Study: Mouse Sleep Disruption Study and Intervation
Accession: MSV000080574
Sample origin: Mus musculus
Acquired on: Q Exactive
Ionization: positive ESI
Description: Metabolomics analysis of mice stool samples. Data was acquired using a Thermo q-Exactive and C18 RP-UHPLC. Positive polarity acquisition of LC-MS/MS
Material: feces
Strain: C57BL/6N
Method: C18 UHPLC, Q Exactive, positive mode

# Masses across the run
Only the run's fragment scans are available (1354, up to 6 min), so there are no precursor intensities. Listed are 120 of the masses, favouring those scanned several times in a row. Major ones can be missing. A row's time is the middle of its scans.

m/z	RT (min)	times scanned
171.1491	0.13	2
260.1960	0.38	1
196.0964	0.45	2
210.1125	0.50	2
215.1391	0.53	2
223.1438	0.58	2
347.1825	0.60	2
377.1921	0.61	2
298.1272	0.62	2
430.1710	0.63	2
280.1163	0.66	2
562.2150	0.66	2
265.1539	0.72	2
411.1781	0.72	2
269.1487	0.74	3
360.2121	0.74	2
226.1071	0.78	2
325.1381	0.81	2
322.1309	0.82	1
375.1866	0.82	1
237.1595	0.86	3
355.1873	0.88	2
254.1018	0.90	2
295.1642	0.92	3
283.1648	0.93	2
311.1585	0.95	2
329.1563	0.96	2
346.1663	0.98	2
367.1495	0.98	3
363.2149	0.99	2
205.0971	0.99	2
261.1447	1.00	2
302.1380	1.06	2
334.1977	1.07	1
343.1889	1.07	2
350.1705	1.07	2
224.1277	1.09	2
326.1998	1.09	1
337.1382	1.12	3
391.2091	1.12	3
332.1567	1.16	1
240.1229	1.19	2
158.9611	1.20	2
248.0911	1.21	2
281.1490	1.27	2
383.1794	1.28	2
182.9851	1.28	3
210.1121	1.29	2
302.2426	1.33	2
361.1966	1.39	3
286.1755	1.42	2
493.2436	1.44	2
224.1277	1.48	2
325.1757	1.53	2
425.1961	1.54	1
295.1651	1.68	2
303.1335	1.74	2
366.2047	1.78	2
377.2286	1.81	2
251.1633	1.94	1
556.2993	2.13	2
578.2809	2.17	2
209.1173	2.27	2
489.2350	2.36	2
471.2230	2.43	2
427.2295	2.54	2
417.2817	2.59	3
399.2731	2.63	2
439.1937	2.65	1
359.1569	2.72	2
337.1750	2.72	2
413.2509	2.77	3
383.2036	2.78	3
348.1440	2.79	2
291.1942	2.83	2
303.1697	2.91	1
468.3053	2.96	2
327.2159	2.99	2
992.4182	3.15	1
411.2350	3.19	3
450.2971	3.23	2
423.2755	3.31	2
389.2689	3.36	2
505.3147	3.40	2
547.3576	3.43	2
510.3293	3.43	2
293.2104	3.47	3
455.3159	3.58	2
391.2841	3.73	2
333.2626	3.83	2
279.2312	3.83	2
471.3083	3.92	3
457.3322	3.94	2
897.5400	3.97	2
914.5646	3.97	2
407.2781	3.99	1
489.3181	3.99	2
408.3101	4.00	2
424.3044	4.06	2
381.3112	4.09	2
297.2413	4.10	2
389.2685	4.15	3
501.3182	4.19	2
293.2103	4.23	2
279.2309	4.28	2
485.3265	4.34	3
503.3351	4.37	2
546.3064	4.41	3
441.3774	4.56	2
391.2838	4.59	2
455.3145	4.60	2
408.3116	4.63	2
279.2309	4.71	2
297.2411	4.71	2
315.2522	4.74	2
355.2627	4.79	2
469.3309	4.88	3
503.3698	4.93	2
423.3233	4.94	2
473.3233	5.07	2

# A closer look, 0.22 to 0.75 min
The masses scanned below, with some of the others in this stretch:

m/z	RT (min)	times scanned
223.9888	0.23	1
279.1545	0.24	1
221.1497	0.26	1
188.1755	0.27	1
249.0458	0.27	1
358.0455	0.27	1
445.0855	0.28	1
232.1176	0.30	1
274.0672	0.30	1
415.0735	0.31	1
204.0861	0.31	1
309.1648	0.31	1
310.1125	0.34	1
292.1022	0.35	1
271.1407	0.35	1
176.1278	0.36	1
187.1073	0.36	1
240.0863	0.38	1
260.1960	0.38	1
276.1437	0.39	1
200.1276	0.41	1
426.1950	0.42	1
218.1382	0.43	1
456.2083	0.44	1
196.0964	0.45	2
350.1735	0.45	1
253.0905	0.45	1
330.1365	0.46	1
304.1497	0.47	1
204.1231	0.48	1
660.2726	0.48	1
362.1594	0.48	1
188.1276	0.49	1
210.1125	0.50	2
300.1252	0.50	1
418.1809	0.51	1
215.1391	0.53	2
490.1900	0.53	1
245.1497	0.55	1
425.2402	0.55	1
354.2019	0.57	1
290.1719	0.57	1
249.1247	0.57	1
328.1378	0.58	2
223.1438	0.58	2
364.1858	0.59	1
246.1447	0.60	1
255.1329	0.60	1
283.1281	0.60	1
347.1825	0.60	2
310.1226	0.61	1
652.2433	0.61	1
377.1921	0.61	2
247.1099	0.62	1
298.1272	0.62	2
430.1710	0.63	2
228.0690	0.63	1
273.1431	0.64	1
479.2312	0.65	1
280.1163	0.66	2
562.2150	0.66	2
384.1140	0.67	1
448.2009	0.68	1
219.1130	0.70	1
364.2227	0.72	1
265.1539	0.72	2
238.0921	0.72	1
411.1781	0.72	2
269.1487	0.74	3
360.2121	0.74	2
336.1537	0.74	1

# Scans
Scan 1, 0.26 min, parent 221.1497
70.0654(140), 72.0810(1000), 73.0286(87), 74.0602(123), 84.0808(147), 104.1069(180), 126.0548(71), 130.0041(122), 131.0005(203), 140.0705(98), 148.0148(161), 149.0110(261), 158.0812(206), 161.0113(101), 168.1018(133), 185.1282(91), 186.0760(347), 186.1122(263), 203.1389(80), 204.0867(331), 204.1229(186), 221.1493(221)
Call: Ion C9H21N2O4+, likely [M+H]+ of C9H20N2O4; structure open. (p = 0.92).
Chance of each structure for C9H20N2O4 [M+H]+:
  NCCCCNCC(=O)C(O)C(O)CO (in silico): 0.13
  NCCCCNCC1(O)OCC(O)C1O (in silico): 0.03
  none of these: 0.84
Peak formulas, by exact mass:
  221.1493 C9H21N2O4+ (precursor)
  204.1229 C9H18NO4+ (NH3 lost)
  203.1389 C9H19N2O3+ (H2O lost)
  186.1122 C9H16NO3+ (H2O + NH3 lost)
  185.1282 C9H17N2O2+ (2 H2O lost)
  168.1018 C9H14NO2+ (2 H2O + NH3 lost)
  158.0812 C7H12NO3+
  140.0705 C7H10NO2+
  126.0548 C6H8NO2+
  104.1069 C5H14NO+
  84.0808 C5H10N+
  74.0602 C3H8NO+
  73.0286 C3H5O2+
  72.0810 C4H10N+
  70.0654 C4H8N+

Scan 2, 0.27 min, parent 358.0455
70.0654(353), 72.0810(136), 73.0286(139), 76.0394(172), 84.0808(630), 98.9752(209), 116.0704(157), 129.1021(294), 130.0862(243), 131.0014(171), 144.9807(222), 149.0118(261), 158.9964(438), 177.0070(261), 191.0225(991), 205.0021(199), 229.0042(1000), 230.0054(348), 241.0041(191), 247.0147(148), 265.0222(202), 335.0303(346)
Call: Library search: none. No formula scored well. Neutral losses: C5H7NO3 to 229.0042. Fragments with one fitting formula: 116.0704 C5H10NO2+, 84.0808 C5H10N+, 76.0394 C2H6NO2+, 73.0286 C3H5O2+, 72.0810 C4H10N+, 70.0654 C4H8N+.

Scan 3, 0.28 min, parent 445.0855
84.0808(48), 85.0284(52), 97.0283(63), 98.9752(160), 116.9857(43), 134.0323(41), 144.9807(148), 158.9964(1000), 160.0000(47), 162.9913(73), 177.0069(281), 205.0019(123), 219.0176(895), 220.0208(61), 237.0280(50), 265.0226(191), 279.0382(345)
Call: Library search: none. No formula scored well. Neutral losses: C6H12O6 to 265.0226. Fragments with one fitting formula: 85.0284 C4H5O2+.

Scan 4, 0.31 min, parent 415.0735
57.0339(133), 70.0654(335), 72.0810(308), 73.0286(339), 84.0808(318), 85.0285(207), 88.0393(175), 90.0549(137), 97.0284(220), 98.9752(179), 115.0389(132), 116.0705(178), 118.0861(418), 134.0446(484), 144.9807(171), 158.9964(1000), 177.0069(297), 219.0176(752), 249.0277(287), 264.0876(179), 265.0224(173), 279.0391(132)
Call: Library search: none. Tentative formulas, best first: C15H19N4O6S2+ 0.12. Fragments with one fitting formula: 118.0861 C5H12NO2+, 116.0705 C5H10NO2+, 115.0389 C5H7O3+, 90.0549 C3H8NO2+, 88.0393 C3H6NO2+, 85.0285 C4H5O2+, 84.0808 C5H10N+, 73.0286 C3H5O2+, 72.0810 C4H10N+, 70.0654 C4H8N+, 57.0339 C3H5O+.

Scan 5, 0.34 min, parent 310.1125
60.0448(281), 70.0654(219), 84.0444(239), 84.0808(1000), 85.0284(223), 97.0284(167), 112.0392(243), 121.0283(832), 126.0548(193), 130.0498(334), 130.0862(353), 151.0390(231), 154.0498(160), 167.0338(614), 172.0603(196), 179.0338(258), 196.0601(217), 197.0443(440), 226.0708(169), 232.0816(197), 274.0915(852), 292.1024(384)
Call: Tentatively N-acetylneuraminate, CC(=O)NC1C(O)CC(O)(C(=O)O)OC1C(O)C(O)CO or a related isomer (C11H19NO9, [M+H]+). (p = 0.69).
Chance of each structure for C11H19NO9 [M+H]+:
  N-acetylneuraminate, CC(=O)NC1C(O)CC(O)(C(=O)O)OC1C(O)C(O)CO: 0.18
  Aceneuramic acid, CC(=O)NC(C(O)CC(=O)C(=O)O)C(O)C(O)C(O)CO: 0.16
  CC(=O)NC1C(C(=O)O)OC(C(O)C(O)CO)C(O)C1O: 0.06
  CC(=O)NC(C(O)C(O)CO)C1OC(O)(C(=O)O)CC1O: 0.04
  CC(=O)NC1C(O)CC2(OC1C(O)C(O)CO)OC2(O)O: 0.04
  none of these: 0.52
Peak formulas, by exact mass:
  292.1024 C11H18NO8+ (H2O lost)
  274.0915 C11H16NO7+ (2 H2O lost)
  232.0816 C9H14NO6+ (C2H6O3 lost)
  226.0708 C10H12NO5+
  197.0443 C9H9O5+
  196.0601 C9H10NO4+
  179.0338 C9H7O4+
  172.0603 C7H10NO4+
  167.0338 C8H7O4+
  154.0498 C7H8NO3+
  151.0390 C8H7O3+
  130.0498 C5H8NO3+
  126.0548 C6H8NO2+
  121.0283 C7H5O2+
  112.0392 C5H6NO2+
  97.0284 C5H5O2+
  85.0284 C4H5O2+
  84.0808 C5H10N+
  84.0444 C4H6NO+
  70.0654 C4H8N+
  60.0448 C2H6NO+

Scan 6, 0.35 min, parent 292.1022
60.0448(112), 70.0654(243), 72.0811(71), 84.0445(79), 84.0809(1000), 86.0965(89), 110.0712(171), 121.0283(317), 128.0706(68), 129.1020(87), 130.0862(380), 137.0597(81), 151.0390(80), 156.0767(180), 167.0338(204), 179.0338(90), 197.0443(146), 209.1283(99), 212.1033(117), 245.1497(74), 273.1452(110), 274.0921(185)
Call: Comes out with scan 5, and the two masses fit one molecule, C11H19NO9, as [M+H]+ there and [M+H-H2O]+ here. That would make the ion C11H18NO8+.
Peak formulas, by exact mass:
  274.0921 C11H16NO7+ (H2O lost)
  197.0443 C9H9O5+
  179.0338 C9H7O4+
  167.0338 C8H7O4+
  151.0390 C8H7O3+
  137.0597 C8H9O2+
  128.0706 C6H10NO2+
  121.0283 C7H5O2+
  86.0965 C5H12N+
  84.0809 C5H10N+
  84.0445 C4H6NO+
  72.0811 C4H10N+
  70.0654 C4H8N+
  60.0448 C2H6NO+

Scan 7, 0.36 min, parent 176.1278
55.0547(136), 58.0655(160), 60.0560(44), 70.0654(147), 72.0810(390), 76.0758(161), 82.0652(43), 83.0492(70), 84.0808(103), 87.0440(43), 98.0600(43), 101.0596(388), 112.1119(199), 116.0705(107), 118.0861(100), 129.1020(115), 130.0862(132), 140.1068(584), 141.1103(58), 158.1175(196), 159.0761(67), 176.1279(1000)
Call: Ion C8H18NO3+, likely [M+H]+ of C8H17NO3; structure open. (p = 0.99).
Chance of each structure for C8H17NO3 [M+H]+:
  5-(2-hydroxypropylamino)pentanoic acid, CC(O)CNCCCCC(=O)O: 0.33
  5-(1-hydroxypropan-2-ylamino)pentanoic acid, CC(CO)NCCCCC(=O)O: 0.06
  none of these: 0.61
Peak formulas, by exact mass:
  176.1279 C8H18NO3+ (precursor)
  158.1175 C8H16NO2+ (H2O lost)
  140.1068 C8H14NO+ (2 H2O lost)
  118.0861 C5H12NO2+ (C3H6O lost)
  116.0705 C5H10NO2+ (C3H8O lost)
  112.1119 C7H14N+ (CH2O2 + H2O lost)
  101.0596 C5H9O2+ (C3H9NO lost)
  98.0600 C5H8NO+
  87.0440 C4H7O2+ (C4H11NO lost)
  84.0808 C5H10N+ (C3H8O3 lost)
  83.0492 C5H7O+
  82.0652 C5H8N+
  76.0758 C3H10NO+
  72.0810 C4H10N+
  70.0654 C4H8N+
  58.0655 C3H8N+
  55.0547 C4H7+

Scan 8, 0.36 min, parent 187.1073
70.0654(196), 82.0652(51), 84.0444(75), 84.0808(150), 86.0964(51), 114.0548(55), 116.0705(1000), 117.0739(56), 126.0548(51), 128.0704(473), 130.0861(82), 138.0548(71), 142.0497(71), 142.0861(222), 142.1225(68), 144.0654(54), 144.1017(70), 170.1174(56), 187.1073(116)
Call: Ion C8H15N2O3+, likely [M+H]+ of C8H14N2O3; structure open. (p = 0.95).
Chance of each structure for C8H14N2O3 [M+H]+:
  Alanyl-proline, CC(N)C(=O)N1CCCC1C(=O)O: 0.47
  1-[2-(methylamino)acetyl]pyrrolidine-2-carboxylic acid, CNCC(=O)N1CCCC1C(=O)O: 0.04
  none of these: 0.49
Peak formulas, by exact mass:
  187.1073 C8H15N2O3+ (precursor)
  144.1017 C7H14NO2+ (HNCO lost)
  144.0654 C6H10NO3+ (C2H5N lost)
  142.0861 C7H12NO2+ (CH3NO lost)
  142.0497 C6H8NO3+ (C2H7N lost)
  138.0548 C7H8NO2+
  128.0704 C6H10NO2+ (C2H5NO lost)
  126.0548 C6H8NO2+ (C2H7NO lost)
  116.0705 C5H10NO2+ (C3H5NO lost)
  114.0548 C5H8NO2+ (C3H7NO lost)
  86.0964 C5H12N+
  84.0808 C5H10N+
  84.0444 C4H6NO+
  82.0652 C5H8N+
  70.0654 C4H8N+

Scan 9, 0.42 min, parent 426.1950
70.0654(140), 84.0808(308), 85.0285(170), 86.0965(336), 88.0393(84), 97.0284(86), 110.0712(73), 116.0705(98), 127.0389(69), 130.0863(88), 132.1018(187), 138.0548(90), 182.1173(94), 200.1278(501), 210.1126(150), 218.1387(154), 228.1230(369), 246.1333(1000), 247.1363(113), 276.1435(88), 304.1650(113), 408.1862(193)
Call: Ion C17H32NO11+, likely [M+H]+ of C17H31NO11; structure open. (p = 0.92).
Peak formulas, by exact mass:
  408.1862 C17H30NO10+ (H2O lost)
  276.1435 C12H22NO6+
  246.1333 C11H20NO5+
  228.1230 C11H18NO4+
  218.1387 C10H20NO4+
  210.1126 C11H16NO3+
  200.1278 C10H18NO3+
  182.1173 C10H16NO2+
  138.0548 C7H8NO2+
  132.1018 C6H14NO2+
  127.0389 C6H7O3+
  116.0705 C5H10NO2+
  97.0284 C5H5O2+
  88.0393 C3H6NO2+
  86.0965 C5H12N+
  85.0285 C4H5O2+
  84.0808 C5H10N+
  70.0654 C4H8N+

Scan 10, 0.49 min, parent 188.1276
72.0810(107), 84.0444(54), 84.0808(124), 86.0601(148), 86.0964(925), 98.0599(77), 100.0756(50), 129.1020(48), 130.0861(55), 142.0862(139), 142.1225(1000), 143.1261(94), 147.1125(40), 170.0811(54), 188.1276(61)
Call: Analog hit: a known compound | CCC=CC(=O)NC(C(=O)O)C(C)C | [M+H]+ | delta -12.0000 | -C. Likely C9H17NO3, observed as [M+H]+. The scaffold is a hypothesis.
Peak formulas, by exact mass:
  188.1276 C9H18NO3+ (precursor)
  142.1225 C8H16NO+ (CH2O2 lost)
  142.0862 C7H12NO2+ (C2H6O lost)
  100.0756 C5H10NO+ (C4H8O2 lost)
  98.0599 C5H8NO+ (C4H10O2 lost)
  86.0964 C5H12N+
  86.0601 C4H8NO+
  84.0808 C5H10N+
  84.0444 C4H6NO+
  72.0810 C4H10N+

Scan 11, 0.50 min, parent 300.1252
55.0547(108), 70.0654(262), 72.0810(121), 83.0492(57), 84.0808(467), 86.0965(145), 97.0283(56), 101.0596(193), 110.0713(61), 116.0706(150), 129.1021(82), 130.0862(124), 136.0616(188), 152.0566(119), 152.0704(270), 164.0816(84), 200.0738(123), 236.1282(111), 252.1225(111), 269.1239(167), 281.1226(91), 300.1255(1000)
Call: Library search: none. No formula scored well. Neutral losses: CH4S to 252.1225. Fragments with one fitting formula: 116.0706 C5H10NO2+, 86.0965 C5H12N+, 84.0808 C5H10N+, 72.0810 C4H10N+, 70.0654 C4H8N+, 55.0547 C4H7+.

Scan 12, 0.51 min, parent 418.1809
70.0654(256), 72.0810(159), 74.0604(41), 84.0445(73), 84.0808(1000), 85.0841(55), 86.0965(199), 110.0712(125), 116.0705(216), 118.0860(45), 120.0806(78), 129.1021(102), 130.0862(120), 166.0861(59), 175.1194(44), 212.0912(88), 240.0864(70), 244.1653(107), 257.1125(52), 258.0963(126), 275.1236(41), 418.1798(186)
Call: Ion C17H28N3O9+, likely [M+H]+ of C17H27N3O9; structure open. (p = 0.96). Likely class: Carboxylic acids and derivatives.
Peak formulas, by exact mass:
  418.1798 C17H28N3O9+ (precursor)
  275.1236 C11H19N2O6+
  258.0963 C11H16NO6+
  257.1125 C11H17N2O5+
  244.1653 C11H22N3O3+
  240.0864 C11H14NO5+
  212.0912 C10H14NO4+
  166.0861 C9H12NO2+
  129.1021 C6H13N2O+
  120.0806 C8H10N+
  118.0860 C5H12NO2+
  116.0705 C5H10NO2+
  110.0712 C5H8N3+
  86.0965 C5H12N+
  84.0808 C5H10N+
  84.0445 C4H6NO+
  74.0604 C3H8NO+
  72.0810 C4H10N+
  70.0654 C4H8N+

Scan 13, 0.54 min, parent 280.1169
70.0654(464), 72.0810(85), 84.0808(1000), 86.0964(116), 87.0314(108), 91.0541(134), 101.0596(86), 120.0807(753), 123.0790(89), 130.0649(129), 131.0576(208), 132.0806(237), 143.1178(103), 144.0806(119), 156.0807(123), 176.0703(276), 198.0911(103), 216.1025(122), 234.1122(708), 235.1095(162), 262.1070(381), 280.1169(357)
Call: The ion is C14H18NO5+. Possibly formed in the source. (p = 0.99).
Peak formulas, by exact mass:
  280.1169 C14H18NO5+ (precursor)
  262.1070 C14H16NO4+ (H2O lost)
  234.1122 C13H16NO3+ (CH2O2 lost)
  216.1025 C13H14NO2+ (CH2O2 + H2O lost)
  198.0911 C13H12NO+
  176.0703 C10H10NO2+
  156.0807 C11H10N+
  144.0806 C10H10N+
  132.0806 C9H10N+
  130.0649 C9H8N+
  120.0807 C8H10N+
  101.0596 C5H9O2+
  91.0541 C7H7+
  86.0964 C5H12N+
  84.0808 C5H10N+
  72.0810 C4H10N+
  70.0654 C4H8N+

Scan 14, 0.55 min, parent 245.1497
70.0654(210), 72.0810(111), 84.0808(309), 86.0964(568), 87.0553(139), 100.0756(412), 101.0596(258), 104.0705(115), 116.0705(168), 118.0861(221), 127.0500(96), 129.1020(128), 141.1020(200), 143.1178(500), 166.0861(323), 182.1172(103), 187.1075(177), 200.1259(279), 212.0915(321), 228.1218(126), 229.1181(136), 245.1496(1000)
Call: The ion is C11H21N2O4+. (p = 0.99). Likely class: Carboxylic acids and derivatives.
Peak formulas, by exact mass:
  245.1496 C11H21N2O4+ (precursor)
  229.1181 C10H17N2O4+ (CH4 lost)
  228.1218 C11H18NO4+ (NH3 lost)
  187.1075 C8H15N2O3+ (C3H6O lost)
  182.1172 C10H16NO2+ (CH5NO2 lost)
  166.0861 C9H12NO2+
  143.1178 C7H15N2O+
  141.1020 C7H13N2O+
  129.1020 C6H13N2O+
  127.0500 C5H7N2O2+
  118.0861 C5H12NO2+
  116.0705 C5H10NO2+
  104.0705 C4H10NO2+
  101.0596 C5H9O2+
  100.0756 C5H10NO+
  87.0553 C3H7N2O+
  86.0964 C5H12N+
  84.0808 C5H10N+
  72.0810 C4H10N+
  70.0654 C4H8N+

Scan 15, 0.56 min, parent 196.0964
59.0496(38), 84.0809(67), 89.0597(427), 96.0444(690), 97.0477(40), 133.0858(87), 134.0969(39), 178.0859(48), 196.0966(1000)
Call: The ion is C10H14NO3+. (p = 0.92).
Peak formulas, by exact mass:
  196.0966 C10H14NO3+ (precursor)
  178.0859 C10H12NO2+ (H2O lost)
  134.0969 C9H12N+ (CH2O3 lost)
  96.0444 C5H6NO+
  89.0597 C4H9O2+
  84.0809 C5H10N+
  59.0496 C3H7O+

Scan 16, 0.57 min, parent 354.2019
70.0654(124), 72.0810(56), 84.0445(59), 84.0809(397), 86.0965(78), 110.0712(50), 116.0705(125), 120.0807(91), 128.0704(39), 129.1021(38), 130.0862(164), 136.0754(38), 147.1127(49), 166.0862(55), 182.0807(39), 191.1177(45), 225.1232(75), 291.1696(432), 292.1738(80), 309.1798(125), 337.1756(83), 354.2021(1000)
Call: Best formula C17H27N3O5 as [M+H]+; not identified further.
Peak formulas, by exact mass:
  354.2021 C17H28N3O5+ (precursor)
  337.1756 C17H25N2O5+ (NH3 lost)
  309.1798 C16H25N2O4+ (CH3NO lost)
  291.1696 C16H23N2O3+ (CH5NO2 lost)
  225.1232 C11H17N2O3+
  191.1177 C11H15N2O+
  182.0807 C9H12NO3+
  166.0862 C9H12NO2+
  147.1127 C6H15N2O2+
  136.0754 C8H10NO+
  129.1021 C6H13N2O+
  128.0704 C6H10NO2+
  120.0807 C8H10N+
  116.0705 C5H10NO2+
  110.0712 C5H8N3+
  86.0965 C5H12N+
  84.0809 C5H10N+
  84.0445 C4H6NO+
  72.0810 C4H10N+
  70.0654 C4H8N+

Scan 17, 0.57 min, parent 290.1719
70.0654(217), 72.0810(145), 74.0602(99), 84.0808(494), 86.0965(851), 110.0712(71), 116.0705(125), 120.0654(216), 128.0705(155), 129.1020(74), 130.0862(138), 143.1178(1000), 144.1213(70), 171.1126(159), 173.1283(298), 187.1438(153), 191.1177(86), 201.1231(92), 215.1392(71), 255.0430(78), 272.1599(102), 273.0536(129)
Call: Best ion formula, uncertain: C12H24N3O5+. A better scan would help confirm this. (p = 0.73).
Peak formulas, by exact mass:
  272.1599 C12H22N3O4+ (H2O lost)
  215.1392 C10H19N2O3+ (C2H5NO2 lost)
  201.1231 C9H17N2O3+ (C3H7NO2 lost)
  191.1177 C11H15N2O+
  187.1438 C9H19N2O2+
  173.1283 C8H17N2O2+
  171.1126 C8H15N2O2+
  143.1178 C7H15N2O+
  129.1020 C6H13N2O+
  128.0705 C6H10NO2+
  120.0654 C4H10NO3+
  116.0705 C5H10NO2+
  110.0712 C5H8N3+
  86.0965 C5H12N+
  84.0808 C5H10N+
  74.0602 C3H8NO+
  72.0810 C4H10N+
  70.0654 C4H8N+

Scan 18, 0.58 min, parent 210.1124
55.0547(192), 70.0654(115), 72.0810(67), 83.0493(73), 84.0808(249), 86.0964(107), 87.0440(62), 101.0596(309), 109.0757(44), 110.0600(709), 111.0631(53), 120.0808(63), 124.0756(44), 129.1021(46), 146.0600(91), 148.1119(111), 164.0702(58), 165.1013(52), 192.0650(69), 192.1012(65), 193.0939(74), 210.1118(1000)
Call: The ion is C11H16NO3+. (p = 0.98).
Peak formulas, by exact mass:
  210.1118 C11H16NO3+ (precursor)
  192.1012 C11H14NO2+ (H2O lost)
  164.0702 C9H10NO2+ (C2H6O lost)
  148.1119 C10H14N+ (CH2O3 lost)
  146.0600 C9H8NO+
  124.0756 C7H10NO+ (C4H6O2 lost)
  120.0808 C8H10N+ (C3H6O3 lost)
  110.0600 C6H8NO+
  101.0596 C5H9O2+
  87.0440 C4H7O2+
  86.0964 C5H12N+
  84.0808 C5H10N+
  83.0493 C5H7O+
  72.0810 C4H10N+
  70.0654 C4H8N+
  55.0547 C4H7+

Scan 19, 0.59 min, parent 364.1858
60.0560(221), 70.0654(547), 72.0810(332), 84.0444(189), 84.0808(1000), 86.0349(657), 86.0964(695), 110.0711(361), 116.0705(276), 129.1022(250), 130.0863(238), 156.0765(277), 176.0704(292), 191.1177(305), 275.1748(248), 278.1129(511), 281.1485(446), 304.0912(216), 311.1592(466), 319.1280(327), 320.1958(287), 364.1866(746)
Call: Ion C18H26N3O5+, likely [M+H]+ of C18H25N3O5; structure open. (p = 0.75).
Peak formulas, by exact mass:
  364.1866 C18H26N3O5+ (precursor)
  320.1958 C17H26N3O3+ (CO2 lost)
  319.1280 C16H19N2O5+ (C2H7N lost)
  311.1592 C15H23N2O5+ (C3H3N lost)
  281.1485 C14H21N2O4+ (C4H5NO lost)
  278.1129 C13H16N3O4+ (C5H10O lost)
  275.1748 C16H23N2O2+ (C2H3NO3 lost)
  191.1177 C11H15N2O+
  176.0704 C10H10NO2+
  156.0765 C6H10N3O2+
  129.1022 C6H13N2O+
  116.0705 C5H10NO2+
  110.0711 C5H8N3+
  86.0964 C5H12N+
  84.0808 C5H10N+
  84.0444 C4H6NO+
  72.0810 C4H10N+
  70.0654 C4H8N+

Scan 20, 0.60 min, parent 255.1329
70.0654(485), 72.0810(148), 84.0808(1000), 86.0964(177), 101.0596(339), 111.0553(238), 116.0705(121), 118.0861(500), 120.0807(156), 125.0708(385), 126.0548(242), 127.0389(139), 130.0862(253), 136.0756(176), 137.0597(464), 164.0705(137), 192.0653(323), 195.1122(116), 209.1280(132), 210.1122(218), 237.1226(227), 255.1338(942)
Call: Best ion formula, uncertain: C12H19N2O4+. (p = 0.77).
Peak formulas, by exact mass:
  255.1338 C12H19N2O4+ (precursor)
  237.1226 C12H17N2O3+ (H2O lost)
  210.1122 C11H16NO3+ (CH3NO lost)
  209.1280 C11H17N2O2+ (CH2O2 lost)
  195.1122 C10H15N2O2+ (C2H4O2 lost)
  192.0653 C10H10NO3+
  164.0705 C9H10NO2+ (C3H9NO2 lost)
  137.0597 C8H9O2+
  136.0756 C8H10NO+
  127.0389 C6H7O3+
  126.0548 C6H8NO2+
  125.0708 C6H9N2O+
  120.0807 C8H10N+
  118.0861 C5H12NO2+
  116.0705 C5H10NO2+
  111.0553 C5H7N2O+
  101.0596 C5H9O2+
  86.0964 C5H12N+
  84.0808 C5H10N+
  72.0810 C4H10N+
  70.0654 C4H8N+

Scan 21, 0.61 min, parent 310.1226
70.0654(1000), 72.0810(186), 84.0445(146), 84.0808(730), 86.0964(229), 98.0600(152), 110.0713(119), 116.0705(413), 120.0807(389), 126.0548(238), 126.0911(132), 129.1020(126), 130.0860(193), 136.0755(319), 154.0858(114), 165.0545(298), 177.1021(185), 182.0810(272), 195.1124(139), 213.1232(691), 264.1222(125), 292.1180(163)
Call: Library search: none. No formula scored well. Fragments with one fitting formula: 120.0807 C8H10N+, 116.0705 C5H10NO2+, 86.0964 C5H12N+, 84.0808 C5H10N+, 84.0445 C4H6NO+, 72.0810 C4H10N+, 70.0654 C4H8N+.

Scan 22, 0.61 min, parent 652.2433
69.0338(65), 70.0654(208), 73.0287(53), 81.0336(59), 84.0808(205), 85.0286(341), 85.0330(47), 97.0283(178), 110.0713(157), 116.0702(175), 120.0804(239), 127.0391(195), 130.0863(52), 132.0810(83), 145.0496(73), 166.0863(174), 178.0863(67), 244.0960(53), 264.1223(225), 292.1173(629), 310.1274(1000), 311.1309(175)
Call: Ion C27H42NO17+, likely [M+H]+ of C27H41NO17; structure open. (p = 0.93).
Peak formulas, by exact mass:
  310.1274 C15H20NO6+
  292.1173 C15H18NO5+
  264.1223 C14H18NO4+
  244.0960 C14H14NO3+
  178.0863 C10H12NO2+
  166.0863 C9H12NO2+
  145.0496 C6H9O4+
  132.0810 C9H10N+
  127.0391 C6H7O3+
  120.0804 C8H10N+
  116.0702 C5H10NO2+
  97.0283 C5H5O2+
  85.0286 C4H5O2+
  84.0808 C5H10N+
  81.0336 C5H5O+
  73.0287 C3H5O2+
  70.0654 C4H8N+
  69.0338 C4H5O+

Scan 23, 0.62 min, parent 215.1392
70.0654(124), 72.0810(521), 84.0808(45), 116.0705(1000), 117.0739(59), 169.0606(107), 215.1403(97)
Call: C10H18N2O3, seen as [M+H]+. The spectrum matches Valylproline, CC(C)C(N)C(=O)N1CCCC1C(=O)O (MSI level 2). Class: Carboxylic acids and derivatives.
Peak formulas, by exact mass:
  215.1403 C10H19N2O3+ (precursor)
  116.0705 C5H10NO2+ (C5H9NO lost)
  84.0808 C5H10N+
  72.0810 C4H10N+ valine immonium
  70.0654 C4H8N+ pyrrolinium (proline/pyrrolidine immonium)

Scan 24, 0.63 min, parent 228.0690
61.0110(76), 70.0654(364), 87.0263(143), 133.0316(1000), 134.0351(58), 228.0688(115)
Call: Best ion formula, uncertain: C10H14NO3S+. (p = 0.70).
Chance of each structure for C10H14NO3S [M]+:
  CSCCC(C(=O)O)[n+]1cccc(O)c1 (in silico): 0.17
  none of these: 0.83
Peak formulas, by exact mass:
  228.0688 C10H14NO3S+ (precursor)
  133.0316 C5H9O2S+ (C5H5NO lost)
  87.0263 C4H7S+
  70.0654 C4H8N+
  61.0110 C2H5S+

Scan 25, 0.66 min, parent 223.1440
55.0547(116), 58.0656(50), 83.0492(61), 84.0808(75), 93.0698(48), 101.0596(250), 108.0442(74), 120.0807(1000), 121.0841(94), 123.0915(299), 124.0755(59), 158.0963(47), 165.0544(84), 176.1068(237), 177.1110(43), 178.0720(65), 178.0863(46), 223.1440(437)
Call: The ion is C12H19N2O2+. (p = 0.97).
Peak formulas, by exact mass:
  223.1440 C12H19N2O2+ (precursor)
  178.0863 C10H12NO2+ (C2H7N lost)
  176.1068 C11H14NO+ (CH5NO lost)
  158.0963 C11H12N+
  124.0755 C7H10NO+ (C5H9NO lost)
  123.0915 C7H11N2+
  120.0807 C8H10N+
  108.0442 C6H6NO+
  101.0596 C5H9O2+
  93.0698 C7H9+
  84.0808 C5H10N+
  83.0492 C5H7O+
  58.0656 C3H8N+
  55.0547 C4H7+

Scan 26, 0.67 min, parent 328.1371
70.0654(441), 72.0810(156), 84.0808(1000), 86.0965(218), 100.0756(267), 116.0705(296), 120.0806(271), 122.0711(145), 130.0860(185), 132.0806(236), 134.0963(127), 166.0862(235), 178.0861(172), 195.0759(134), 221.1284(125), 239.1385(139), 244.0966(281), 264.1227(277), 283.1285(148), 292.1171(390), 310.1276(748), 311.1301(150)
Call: Ion C15H22NO7+, likely [M+H]+ of C15H21NO7; structure open. (p = 0.89).
Peak formulas, by exact mass:
  310.1276 C15H20NO6+ (H2O lost)
  292.1171 C15H18NO5+ (2 H2O lost)
  264.1227 C14H18NO4+ (CH2O2 + H2O lost)
  244.0966 C14H14NO3+
  178.0861 C10H12NO2+
  166.0862 C9H12NO2+
  134.0963 C9H12N+
  132.0806 C9H10N+
  120.0806 C8H10N+
  116.0705 C5H10NO2+
  100.0756 C5H10NO+
  86.0965 C5H12N+
  84.0808 C5H10N+
  72.0810 C4H10N+
  70.0654 C4H8N+

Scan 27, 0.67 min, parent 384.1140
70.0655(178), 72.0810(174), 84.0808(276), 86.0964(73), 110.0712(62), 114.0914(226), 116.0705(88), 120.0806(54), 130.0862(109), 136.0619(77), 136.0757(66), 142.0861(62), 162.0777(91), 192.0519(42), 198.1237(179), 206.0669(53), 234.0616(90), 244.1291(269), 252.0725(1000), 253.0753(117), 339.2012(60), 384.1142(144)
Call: [M+H]+ of C14H17N5O8, probably S-N6-succinyladenosine, O=C(O)CC(Nc1ncnc2c1ncn2C1OC(CO)C(O)C1O)C(=O)O. (p = 0.89). Likely class: Purine nucleosides.
Chance of each structure for C14H17N5O8 [M+H]+:
  S-N6-succinyladenosine, O=C(O)CC(Nc1ncnc2c1ncn2C1OC(CO)C(O)C1O)C(=O)O: 0.89
  none of these: 0.11
Peak formulas, by exact mass:
  384.1142 C14H18N5O8+ (precursor)
  252.0725 C9H10N5O4+
  192.0519 C7H6N5O2+
  162.0777 C7H8N5+
  142.0861 C7H12NO2+
  136.0757 C8H10NO+
  136.0619 C5H6N5+ protonated adenine
  120.0806 C8H10N+
  116.0705 C5H10NO2+
  114.0914 C6H12NO+
  110.0712 C5H8N3+
  86.0964 C5H12N+
  84.0808 C5H10N+
  72.0810 C4H10N+
  70.0655 C4H8N+

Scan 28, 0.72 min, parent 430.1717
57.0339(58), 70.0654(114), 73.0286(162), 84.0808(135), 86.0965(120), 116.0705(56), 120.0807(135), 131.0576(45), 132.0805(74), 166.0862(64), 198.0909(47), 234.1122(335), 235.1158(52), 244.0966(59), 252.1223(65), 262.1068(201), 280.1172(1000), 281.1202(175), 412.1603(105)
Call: Ion C19H28NO10+, likely [M+H]+ of C19H27NO10; structure open. (p = 0.98). Likely class: Carboxylic acids and derivatives.
Peak formulas, by exact mass:
  412.1603 C19H26NO9+ (H2O lost)
  280.1172 C14H18NO5+
  262.1068 C14H16NO4+
  252.1223 C13H18NO4+
  234.1122 C13H16NO3+
  198.0909 C13H12NO+
  166.0862 C9H12NO2+
  132.0805 C9H10N+
  120.0807 C8H10N+
  116.0705 C5H10NO2+
  86.0965 C5H12N+
  84.0808 C5H10N+
  73.0286 C3H5O2+
  70.0654 C4H8N+
  57.0339 C3H5O+

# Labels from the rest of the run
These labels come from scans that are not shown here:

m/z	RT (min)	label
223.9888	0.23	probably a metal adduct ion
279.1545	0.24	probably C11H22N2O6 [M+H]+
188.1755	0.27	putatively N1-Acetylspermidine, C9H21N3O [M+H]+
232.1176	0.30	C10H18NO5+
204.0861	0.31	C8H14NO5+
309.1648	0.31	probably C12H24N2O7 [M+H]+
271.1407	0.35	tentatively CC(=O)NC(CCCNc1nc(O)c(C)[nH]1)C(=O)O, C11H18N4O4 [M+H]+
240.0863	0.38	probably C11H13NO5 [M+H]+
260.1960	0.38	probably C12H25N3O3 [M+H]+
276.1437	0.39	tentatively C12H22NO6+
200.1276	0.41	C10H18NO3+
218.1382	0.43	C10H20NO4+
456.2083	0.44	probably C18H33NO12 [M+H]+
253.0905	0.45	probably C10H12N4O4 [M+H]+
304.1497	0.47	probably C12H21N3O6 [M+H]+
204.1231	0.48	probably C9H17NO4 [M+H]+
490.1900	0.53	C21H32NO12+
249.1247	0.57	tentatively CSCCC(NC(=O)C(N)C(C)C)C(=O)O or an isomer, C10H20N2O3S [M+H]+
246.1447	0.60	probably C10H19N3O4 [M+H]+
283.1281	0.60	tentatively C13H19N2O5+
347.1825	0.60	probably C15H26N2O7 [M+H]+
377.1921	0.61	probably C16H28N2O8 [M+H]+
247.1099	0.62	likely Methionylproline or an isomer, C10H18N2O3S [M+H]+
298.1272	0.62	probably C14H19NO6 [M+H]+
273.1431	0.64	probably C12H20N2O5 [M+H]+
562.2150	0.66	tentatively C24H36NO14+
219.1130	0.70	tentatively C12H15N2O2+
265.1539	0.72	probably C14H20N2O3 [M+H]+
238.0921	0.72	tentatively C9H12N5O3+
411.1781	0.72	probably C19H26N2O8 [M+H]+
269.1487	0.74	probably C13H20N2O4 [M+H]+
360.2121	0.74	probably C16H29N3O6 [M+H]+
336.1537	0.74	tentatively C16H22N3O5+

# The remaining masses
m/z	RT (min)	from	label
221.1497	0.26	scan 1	probably C9H20N2O4 [M+H]+
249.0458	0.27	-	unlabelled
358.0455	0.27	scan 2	unlabelled
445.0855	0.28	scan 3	unlabelled
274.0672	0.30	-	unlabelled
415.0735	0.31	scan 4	unlabelled
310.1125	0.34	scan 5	tentatively N-acetylneuraminate or an isomer, C11H19NO9 [M+H]+
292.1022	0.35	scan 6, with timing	probably [M+H-H2O]+ of the molecule that gives 310.1125 (tentatively N-acetylneuraminate or an isomer)
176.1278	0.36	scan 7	probably C8H17NO3 [M+H]+
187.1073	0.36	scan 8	probably C8H14N2O3 [M+H]+
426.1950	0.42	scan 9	probably C17H31NO11 [M+H]+
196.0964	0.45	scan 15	C10H14NO3+
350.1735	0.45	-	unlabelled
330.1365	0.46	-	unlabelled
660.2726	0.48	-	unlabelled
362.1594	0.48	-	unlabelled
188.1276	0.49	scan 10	probably C9H17NO3 [M+H]+
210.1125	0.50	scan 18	C11H16NO3+
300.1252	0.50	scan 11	unlabelled
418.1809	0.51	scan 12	probably C17H27N3O9 [M+H]+
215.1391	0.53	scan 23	putatively Valylproline, C10H18N2O3 [M+H]+
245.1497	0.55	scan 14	C11H21N2O4+
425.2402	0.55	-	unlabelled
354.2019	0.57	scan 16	probably C17H27N3O5 [M+H]+
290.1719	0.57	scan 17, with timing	probably [M+NH4]+ of the molecule that gives 273.1431 (C12H20N2O5)
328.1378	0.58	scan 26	probably C15H21NO7 [M+H]+
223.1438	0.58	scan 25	C12H19N2O2+
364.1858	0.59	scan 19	probably C18H25N3O5 [M+H]+
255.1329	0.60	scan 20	tentatively C12H19N2O4+
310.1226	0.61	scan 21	unlabelled
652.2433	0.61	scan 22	probably C27H41NO17 [M+H]+
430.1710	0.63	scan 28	probably C19H27NO10 [M+H]+
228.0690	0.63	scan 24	tentatively C10H14NO3S+
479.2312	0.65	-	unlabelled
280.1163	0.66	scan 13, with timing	probably [M+H-H2O]+ of the molecule that gives 298.1272 (C14H19NO6)
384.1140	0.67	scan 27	likely S-N6-succinyladenosine, C14H17N5O8 [M+H]+
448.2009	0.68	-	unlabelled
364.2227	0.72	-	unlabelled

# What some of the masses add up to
- At 0.34 min, 2 masses probably come from one molecule, tentatively N-acetylneuraminate or an isomer (C11H19NO9): 310.1125 [M+H]+ and 292.1022 [M+H-H2O]+.
- At 0.62 min, 2 masses probably come from one molecule, C14H19NO6: 298.1272 [M+H]+ and 280.1163 [M+H-H2O]+.
- At 0.64 min, 2 masses probably come from one molecule, C12H20N2O5: 273.1431 [M+H]+ and 290.1719 [M+NH4]+.